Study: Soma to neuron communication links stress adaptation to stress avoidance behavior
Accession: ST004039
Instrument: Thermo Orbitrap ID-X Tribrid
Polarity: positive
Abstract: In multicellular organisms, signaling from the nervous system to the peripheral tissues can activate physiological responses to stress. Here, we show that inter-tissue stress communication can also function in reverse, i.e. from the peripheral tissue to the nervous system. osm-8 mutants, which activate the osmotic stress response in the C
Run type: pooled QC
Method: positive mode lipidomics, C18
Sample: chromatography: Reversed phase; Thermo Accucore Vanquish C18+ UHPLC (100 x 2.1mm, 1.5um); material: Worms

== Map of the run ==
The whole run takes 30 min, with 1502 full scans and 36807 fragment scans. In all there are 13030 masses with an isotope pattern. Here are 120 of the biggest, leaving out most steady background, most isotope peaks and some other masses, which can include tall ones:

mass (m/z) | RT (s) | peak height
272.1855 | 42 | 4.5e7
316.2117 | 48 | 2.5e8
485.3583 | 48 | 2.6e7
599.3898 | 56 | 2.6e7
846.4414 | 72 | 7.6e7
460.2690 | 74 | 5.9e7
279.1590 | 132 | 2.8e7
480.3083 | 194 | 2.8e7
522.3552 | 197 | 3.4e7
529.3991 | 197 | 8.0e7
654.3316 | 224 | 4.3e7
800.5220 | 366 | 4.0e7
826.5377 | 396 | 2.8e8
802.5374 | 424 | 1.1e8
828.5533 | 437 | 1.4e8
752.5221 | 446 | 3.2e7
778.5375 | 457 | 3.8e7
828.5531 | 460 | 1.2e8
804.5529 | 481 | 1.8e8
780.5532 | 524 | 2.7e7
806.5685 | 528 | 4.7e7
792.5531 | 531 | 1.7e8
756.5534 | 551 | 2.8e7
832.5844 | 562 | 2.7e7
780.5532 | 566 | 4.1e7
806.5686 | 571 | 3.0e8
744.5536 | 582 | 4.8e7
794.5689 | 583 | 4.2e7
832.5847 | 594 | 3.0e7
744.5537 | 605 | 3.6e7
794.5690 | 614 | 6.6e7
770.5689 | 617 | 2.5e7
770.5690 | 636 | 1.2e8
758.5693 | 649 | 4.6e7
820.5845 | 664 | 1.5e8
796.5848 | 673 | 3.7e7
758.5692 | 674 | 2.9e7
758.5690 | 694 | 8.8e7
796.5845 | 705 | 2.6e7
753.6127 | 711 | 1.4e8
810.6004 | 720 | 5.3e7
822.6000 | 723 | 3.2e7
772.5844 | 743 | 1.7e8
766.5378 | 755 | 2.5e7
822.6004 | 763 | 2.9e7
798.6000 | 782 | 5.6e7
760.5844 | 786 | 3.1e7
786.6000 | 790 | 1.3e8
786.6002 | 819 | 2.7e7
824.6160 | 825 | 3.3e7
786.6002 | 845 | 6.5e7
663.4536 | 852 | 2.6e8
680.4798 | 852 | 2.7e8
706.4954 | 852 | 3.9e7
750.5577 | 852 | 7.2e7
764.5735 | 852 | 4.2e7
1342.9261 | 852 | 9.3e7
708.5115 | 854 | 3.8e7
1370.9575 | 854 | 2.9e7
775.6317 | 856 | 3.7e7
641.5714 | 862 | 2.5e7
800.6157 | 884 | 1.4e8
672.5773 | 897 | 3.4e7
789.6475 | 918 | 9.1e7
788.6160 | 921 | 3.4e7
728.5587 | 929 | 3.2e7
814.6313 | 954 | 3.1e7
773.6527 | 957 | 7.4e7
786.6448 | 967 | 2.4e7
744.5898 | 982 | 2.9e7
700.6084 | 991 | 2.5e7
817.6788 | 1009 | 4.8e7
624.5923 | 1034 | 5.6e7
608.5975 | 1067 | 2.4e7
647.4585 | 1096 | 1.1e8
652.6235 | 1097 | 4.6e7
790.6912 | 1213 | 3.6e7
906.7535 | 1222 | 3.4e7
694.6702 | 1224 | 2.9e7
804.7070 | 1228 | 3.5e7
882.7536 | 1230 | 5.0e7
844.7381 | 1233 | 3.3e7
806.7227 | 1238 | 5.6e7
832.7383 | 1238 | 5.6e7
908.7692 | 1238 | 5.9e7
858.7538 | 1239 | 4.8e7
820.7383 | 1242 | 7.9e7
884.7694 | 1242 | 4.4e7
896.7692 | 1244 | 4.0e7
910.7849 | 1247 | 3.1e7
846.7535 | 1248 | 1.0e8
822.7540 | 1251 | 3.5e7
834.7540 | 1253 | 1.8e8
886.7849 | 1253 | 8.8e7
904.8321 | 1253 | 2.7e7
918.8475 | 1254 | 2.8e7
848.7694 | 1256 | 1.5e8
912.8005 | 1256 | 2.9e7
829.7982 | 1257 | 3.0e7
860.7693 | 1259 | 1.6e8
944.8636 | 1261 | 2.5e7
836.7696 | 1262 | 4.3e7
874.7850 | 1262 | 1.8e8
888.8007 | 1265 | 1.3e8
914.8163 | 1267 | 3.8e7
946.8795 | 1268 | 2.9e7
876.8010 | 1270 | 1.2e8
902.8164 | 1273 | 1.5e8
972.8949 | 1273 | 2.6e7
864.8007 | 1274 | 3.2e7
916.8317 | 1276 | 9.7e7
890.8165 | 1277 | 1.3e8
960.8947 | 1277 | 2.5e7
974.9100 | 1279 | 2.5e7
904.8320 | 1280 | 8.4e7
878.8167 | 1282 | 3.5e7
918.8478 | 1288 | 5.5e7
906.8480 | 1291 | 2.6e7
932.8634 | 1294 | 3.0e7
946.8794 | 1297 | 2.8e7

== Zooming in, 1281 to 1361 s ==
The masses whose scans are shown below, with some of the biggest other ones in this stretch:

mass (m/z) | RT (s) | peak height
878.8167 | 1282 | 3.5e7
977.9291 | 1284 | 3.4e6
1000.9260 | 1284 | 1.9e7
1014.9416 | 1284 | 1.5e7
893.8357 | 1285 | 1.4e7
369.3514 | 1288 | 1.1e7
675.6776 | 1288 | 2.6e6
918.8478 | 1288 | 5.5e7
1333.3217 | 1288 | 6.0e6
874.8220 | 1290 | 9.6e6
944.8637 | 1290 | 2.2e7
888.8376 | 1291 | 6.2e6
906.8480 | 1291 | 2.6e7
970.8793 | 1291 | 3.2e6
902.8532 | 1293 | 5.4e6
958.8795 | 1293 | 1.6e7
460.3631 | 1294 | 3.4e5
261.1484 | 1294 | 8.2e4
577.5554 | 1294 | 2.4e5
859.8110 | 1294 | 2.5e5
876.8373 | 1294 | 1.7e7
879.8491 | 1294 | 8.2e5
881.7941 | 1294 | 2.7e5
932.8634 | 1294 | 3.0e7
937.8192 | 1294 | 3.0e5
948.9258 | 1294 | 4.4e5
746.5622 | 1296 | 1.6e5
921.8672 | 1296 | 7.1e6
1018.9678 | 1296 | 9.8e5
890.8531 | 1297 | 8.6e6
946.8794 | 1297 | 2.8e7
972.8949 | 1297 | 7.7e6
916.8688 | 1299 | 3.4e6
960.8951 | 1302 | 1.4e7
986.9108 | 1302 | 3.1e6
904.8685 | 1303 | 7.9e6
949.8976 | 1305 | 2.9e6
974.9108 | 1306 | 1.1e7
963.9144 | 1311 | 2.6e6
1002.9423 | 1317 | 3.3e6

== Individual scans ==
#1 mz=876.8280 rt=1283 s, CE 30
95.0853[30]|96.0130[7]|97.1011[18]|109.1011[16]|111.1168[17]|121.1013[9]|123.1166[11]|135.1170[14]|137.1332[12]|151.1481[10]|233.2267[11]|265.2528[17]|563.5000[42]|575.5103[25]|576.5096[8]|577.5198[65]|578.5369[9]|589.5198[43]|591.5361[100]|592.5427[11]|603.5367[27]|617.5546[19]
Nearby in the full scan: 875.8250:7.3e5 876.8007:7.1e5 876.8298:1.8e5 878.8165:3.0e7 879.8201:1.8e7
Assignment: Small ions: 151.1481 C11H19+, 135.1170 C10H15+, 123.1166 C9H15+, 121.1013 C9H13+, 111.1168 C8H15+, 109.1011 C8H13+, 97.1011 C7H13+, 95.0853 C7H11+. No confident formula. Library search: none. The spectrum may be mixed.

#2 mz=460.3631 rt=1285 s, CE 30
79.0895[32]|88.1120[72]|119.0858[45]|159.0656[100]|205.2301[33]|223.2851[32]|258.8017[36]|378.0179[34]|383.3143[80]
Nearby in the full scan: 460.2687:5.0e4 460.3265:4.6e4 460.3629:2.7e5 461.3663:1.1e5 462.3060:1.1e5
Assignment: The ion is C25H50NO6+. Estimated probability 0.96.
Peak assignments: m/z 119.0858 C9H11+; m/z 159.0656 C7H11O4+; m/z 383.3143 C23H43O4+ (C2H7NO2 lost)

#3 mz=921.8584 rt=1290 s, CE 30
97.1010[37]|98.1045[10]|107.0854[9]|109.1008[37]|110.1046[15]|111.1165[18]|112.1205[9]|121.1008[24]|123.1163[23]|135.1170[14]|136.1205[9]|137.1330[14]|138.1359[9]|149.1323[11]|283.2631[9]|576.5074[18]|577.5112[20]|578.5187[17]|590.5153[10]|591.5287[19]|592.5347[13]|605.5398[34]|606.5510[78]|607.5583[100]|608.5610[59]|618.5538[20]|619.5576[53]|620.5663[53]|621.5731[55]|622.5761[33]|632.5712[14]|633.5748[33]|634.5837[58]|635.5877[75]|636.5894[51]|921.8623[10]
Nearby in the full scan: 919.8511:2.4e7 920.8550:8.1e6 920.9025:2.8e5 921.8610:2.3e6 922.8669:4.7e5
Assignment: The ion is C57H113N2O6+. Another ion of the same compound would help confirm this.

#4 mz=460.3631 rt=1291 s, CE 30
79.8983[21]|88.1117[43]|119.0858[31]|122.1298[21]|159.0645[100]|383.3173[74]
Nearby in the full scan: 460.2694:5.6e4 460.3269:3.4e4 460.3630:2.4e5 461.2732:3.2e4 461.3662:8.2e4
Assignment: The ion is C25H50NO6+. Estimated probability 0.96.
Peak assignments: m/z 119.0858 C9H11+; m/z 159.0645 C7H11O4+

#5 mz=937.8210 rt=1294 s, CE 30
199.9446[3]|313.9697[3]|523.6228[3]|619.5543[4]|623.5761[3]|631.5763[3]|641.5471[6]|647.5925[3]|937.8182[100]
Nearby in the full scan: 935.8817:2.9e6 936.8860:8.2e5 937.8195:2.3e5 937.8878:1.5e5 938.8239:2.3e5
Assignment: Tentative composition C59H110NaO6+.
Peak assignments: m/z 623.5761 C43H75O2+; m/z 631.5763 C43H76NaO+; m/z 641.5471 C40H74NaO4+; m/z 647.5925 C40H80NaO4+; m/z 937.8182 C59H110NaO6+ (precursor)

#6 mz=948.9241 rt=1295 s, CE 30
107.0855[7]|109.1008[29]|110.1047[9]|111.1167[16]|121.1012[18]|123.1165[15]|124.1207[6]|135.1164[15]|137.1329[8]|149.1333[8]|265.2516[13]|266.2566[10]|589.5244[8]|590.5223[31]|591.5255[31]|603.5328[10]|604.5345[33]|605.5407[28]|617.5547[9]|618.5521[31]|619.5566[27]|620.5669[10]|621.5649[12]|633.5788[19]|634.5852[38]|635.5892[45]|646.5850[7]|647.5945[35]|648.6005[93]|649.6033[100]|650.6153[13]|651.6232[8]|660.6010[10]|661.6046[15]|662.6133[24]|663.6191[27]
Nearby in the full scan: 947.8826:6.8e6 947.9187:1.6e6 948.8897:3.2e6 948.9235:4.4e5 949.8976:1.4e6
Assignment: Small ions: 135.1164 C10H15+, 123.1165 C9H15+, 121.1012 C9H13+, 111.1167 C8H15+, 109.1008 C8H13+, 107.0855 C8H11+. No confident formula. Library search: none. The spectrum may be mixed.

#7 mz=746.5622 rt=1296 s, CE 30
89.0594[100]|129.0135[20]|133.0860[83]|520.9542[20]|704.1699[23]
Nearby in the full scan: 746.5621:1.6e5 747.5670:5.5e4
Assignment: Ion C37H80NO13+, likely [M+NH4]+ of C37H76O13; structure open. Estimated probability 0.72.
Peak assignments: m/z 89.0594 C4H9O2+; m/z 133.0860 C6H13O3+
Possible structures for C37H76O13 [M+NH4]+ (probability): CCCCCCCCCCCCCOCCOCCOCCOCCOCCOCCOCCOCCOCCOCCOCCOCCO 0.11; other 0.89

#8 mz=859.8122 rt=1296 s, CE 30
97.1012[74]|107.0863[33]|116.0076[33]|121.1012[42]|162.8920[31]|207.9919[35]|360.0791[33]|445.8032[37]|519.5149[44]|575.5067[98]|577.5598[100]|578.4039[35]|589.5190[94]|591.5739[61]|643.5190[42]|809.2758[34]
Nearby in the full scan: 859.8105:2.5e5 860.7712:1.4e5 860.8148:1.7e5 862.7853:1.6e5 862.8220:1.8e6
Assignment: Tentative composition C56H107O5+. A better scan would help confirm this.

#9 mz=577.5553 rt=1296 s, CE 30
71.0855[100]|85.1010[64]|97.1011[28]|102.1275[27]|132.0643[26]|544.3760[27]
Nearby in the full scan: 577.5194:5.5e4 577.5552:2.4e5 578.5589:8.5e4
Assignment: Tentative composition C38H73O3+. A better scan would help confirm this. Estimated probability 0.88.
Peak assignments: m/z 71.0855 C5H11+; m/z 85.1010 C6H13+; m/z 97.1011 C7H13+
Possible structures for C38H74O4 [M+H-H2O]+ (probability): Glycol distearate, CCCCCCCCCCCCCCCCCC(=O)OCCOC(=O)CCCCCCCCCCCCCCCCC 0.20; other 0.80

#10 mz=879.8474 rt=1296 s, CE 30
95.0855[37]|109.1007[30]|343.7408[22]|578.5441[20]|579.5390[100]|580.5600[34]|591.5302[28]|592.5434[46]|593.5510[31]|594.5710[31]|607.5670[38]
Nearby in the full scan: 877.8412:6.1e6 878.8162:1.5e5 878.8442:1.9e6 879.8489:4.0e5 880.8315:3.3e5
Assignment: Tentative composition C55H111N2O5+. Another ion of the same compound would help confirm this.

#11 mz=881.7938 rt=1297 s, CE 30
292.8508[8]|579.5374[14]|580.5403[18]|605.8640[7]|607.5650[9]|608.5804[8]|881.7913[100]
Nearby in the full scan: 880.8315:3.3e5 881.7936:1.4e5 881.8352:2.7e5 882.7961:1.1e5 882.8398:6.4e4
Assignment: Tentative composition C56H106NaO5+. Another ion of the same compound would help confirm this. The spectrum may be mixed.

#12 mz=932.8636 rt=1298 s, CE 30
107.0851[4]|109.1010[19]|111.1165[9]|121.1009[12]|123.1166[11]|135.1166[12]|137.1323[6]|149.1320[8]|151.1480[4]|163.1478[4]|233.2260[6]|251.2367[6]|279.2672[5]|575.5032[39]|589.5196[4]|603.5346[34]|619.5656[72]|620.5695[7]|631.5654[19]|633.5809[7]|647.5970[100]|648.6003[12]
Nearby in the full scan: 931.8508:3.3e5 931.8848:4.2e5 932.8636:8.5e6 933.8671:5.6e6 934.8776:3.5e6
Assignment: Lipid: TG 56:2 (C59H110O6, [M+NH4]+).
Peak assignments: m/z 107.0851 C8H11+; m/z 109.1010 C8H13+; m/z 111.1165 C8H15+; m/z 121.1009 C9H13+; m/z 123.1166 C9H15+; m/z 135.1166 C10H15+; m/z 137.1323 C10H17+; m/z 149.1320 C11H17+; m/z 151.1480 C11H19+; m/z 163.1478 C12H19+; m/z 233.2260 C17H29+; m/z 251.2367 C17H31O+; m/z 279.2672 C19H35O+; m/z 575.5032 C37H67O4+; m/z 589.5196 C38H69O4+; m/z 603.5346 C39H71O4+; m/z 619.5656 C40H75O4+; m/z 631.5654 C41H75O4+; m/z 633.5809 C41H77O4+; m/z 647.5970 C42H79O4+

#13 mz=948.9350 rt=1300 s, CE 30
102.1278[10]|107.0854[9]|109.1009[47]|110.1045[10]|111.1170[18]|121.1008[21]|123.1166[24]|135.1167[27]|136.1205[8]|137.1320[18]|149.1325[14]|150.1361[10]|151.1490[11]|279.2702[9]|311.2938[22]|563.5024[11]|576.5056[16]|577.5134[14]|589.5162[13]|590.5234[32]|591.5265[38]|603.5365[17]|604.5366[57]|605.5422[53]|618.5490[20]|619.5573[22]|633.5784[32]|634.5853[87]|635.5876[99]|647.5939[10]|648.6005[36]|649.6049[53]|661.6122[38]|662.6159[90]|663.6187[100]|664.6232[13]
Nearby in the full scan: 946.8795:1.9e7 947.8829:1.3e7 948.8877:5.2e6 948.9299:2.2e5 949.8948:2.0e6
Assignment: Small ions: 149.1325 C11H17+, 137.1320 C10H17+, 135.1167 C10H15+, 123.1166 C9H15+, 121.1008 C9H13+, 111.1170 C8H15+, 109.1009 C8H13+, 107.0854 C8H11+, 102.1278 C6H16N+. No confident formula. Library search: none. The spectrum may be mixed.

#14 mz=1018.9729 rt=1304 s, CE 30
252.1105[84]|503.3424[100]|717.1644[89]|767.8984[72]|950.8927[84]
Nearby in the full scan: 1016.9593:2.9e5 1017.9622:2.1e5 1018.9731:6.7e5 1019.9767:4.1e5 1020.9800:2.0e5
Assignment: Tentative composition C65H128NO6+. A better scan would help confirm this. Much of the strong signal is not assigned to this ion.

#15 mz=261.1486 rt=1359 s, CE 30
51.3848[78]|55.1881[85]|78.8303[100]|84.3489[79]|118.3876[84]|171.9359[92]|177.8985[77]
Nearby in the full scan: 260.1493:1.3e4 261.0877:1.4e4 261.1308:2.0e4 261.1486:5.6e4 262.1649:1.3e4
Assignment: Tentative composition C16H21O3+. Another ion of the same compound would help confirm this. Much of the strong signal is not assigned to this ion.

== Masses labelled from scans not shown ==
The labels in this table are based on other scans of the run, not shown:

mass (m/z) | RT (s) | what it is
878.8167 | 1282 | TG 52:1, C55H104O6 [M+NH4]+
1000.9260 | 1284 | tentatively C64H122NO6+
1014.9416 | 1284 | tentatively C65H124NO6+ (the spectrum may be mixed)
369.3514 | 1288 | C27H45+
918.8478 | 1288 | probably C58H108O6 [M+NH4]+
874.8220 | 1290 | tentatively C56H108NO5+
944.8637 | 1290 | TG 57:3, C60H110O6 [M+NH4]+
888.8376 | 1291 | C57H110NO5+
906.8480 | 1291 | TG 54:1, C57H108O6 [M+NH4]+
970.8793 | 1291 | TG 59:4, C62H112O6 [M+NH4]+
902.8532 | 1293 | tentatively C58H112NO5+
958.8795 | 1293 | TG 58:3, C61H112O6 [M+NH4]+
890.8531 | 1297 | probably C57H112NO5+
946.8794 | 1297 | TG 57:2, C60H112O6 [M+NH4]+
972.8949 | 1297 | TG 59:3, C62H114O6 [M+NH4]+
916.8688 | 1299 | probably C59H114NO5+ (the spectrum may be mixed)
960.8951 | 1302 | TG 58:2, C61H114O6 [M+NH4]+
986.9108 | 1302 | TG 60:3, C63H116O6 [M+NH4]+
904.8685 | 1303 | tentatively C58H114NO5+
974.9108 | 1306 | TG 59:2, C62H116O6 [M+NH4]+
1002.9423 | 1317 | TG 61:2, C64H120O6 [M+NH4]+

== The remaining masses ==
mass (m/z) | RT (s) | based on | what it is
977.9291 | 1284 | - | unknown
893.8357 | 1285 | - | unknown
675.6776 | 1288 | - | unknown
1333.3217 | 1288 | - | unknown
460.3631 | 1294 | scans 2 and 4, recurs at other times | C25H50NO6+ (perhaps background, or a peak's tail)
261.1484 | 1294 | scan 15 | tentatively C16H21O3+ (the spectrum may be mixed)
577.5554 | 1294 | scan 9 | tentatively C38H73O3+
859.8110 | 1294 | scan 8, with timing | probably [M+H]+ of the molecule that gives 881.7941 (tentatively C56H106O5)
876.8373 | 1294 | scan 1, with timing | probably [M+NH4]+ of the molecule that gives 881.7941 (tentatively C56H106O5)
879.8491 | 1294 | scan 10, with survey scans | probably an isotope peak of 876.8373, and not the ion that its scan alone suggests
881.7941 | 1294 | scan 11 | tentatively C56H106NaO5+ (the spectrum may be mixed), which with 859.8110 and 876.8373 fits [M+Na]+ of C56H106O5
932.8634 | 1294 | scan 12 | TG 56:2, C59H110O6 [M+NH4]+
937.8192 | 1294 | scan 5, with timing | probably [M+Na]+ of the molecule that gives 932.8634 (TG 56:2)
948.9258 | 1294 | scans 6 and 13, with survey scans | probably an isotope peak of 946.9149
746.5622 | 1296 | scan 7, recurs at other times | probably C37H76O13 [M+NH4]+ (perhaps background, or a peak's tail)
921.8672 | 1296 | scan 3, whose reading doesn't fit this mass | unknown
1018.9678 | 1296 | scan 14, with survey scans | probably an isotope peak of 1016.9573, and not the ion that its scan alone suggests
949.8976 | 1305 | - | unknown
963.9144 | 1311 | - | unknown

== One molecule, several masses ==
- At 1294 s, 2 masses probably come from one molecule, TG 56:2 (C59H110O6): 932.8634 [M+NH4]+ and 937.8192 [M+Na]+.
- At 1294 s, 3 masses probably come from one molecule, C56H106O5: 881.7941 [M+Na]+, 859.8110 [M+H]+ and 876.8373 [M+NH4]+.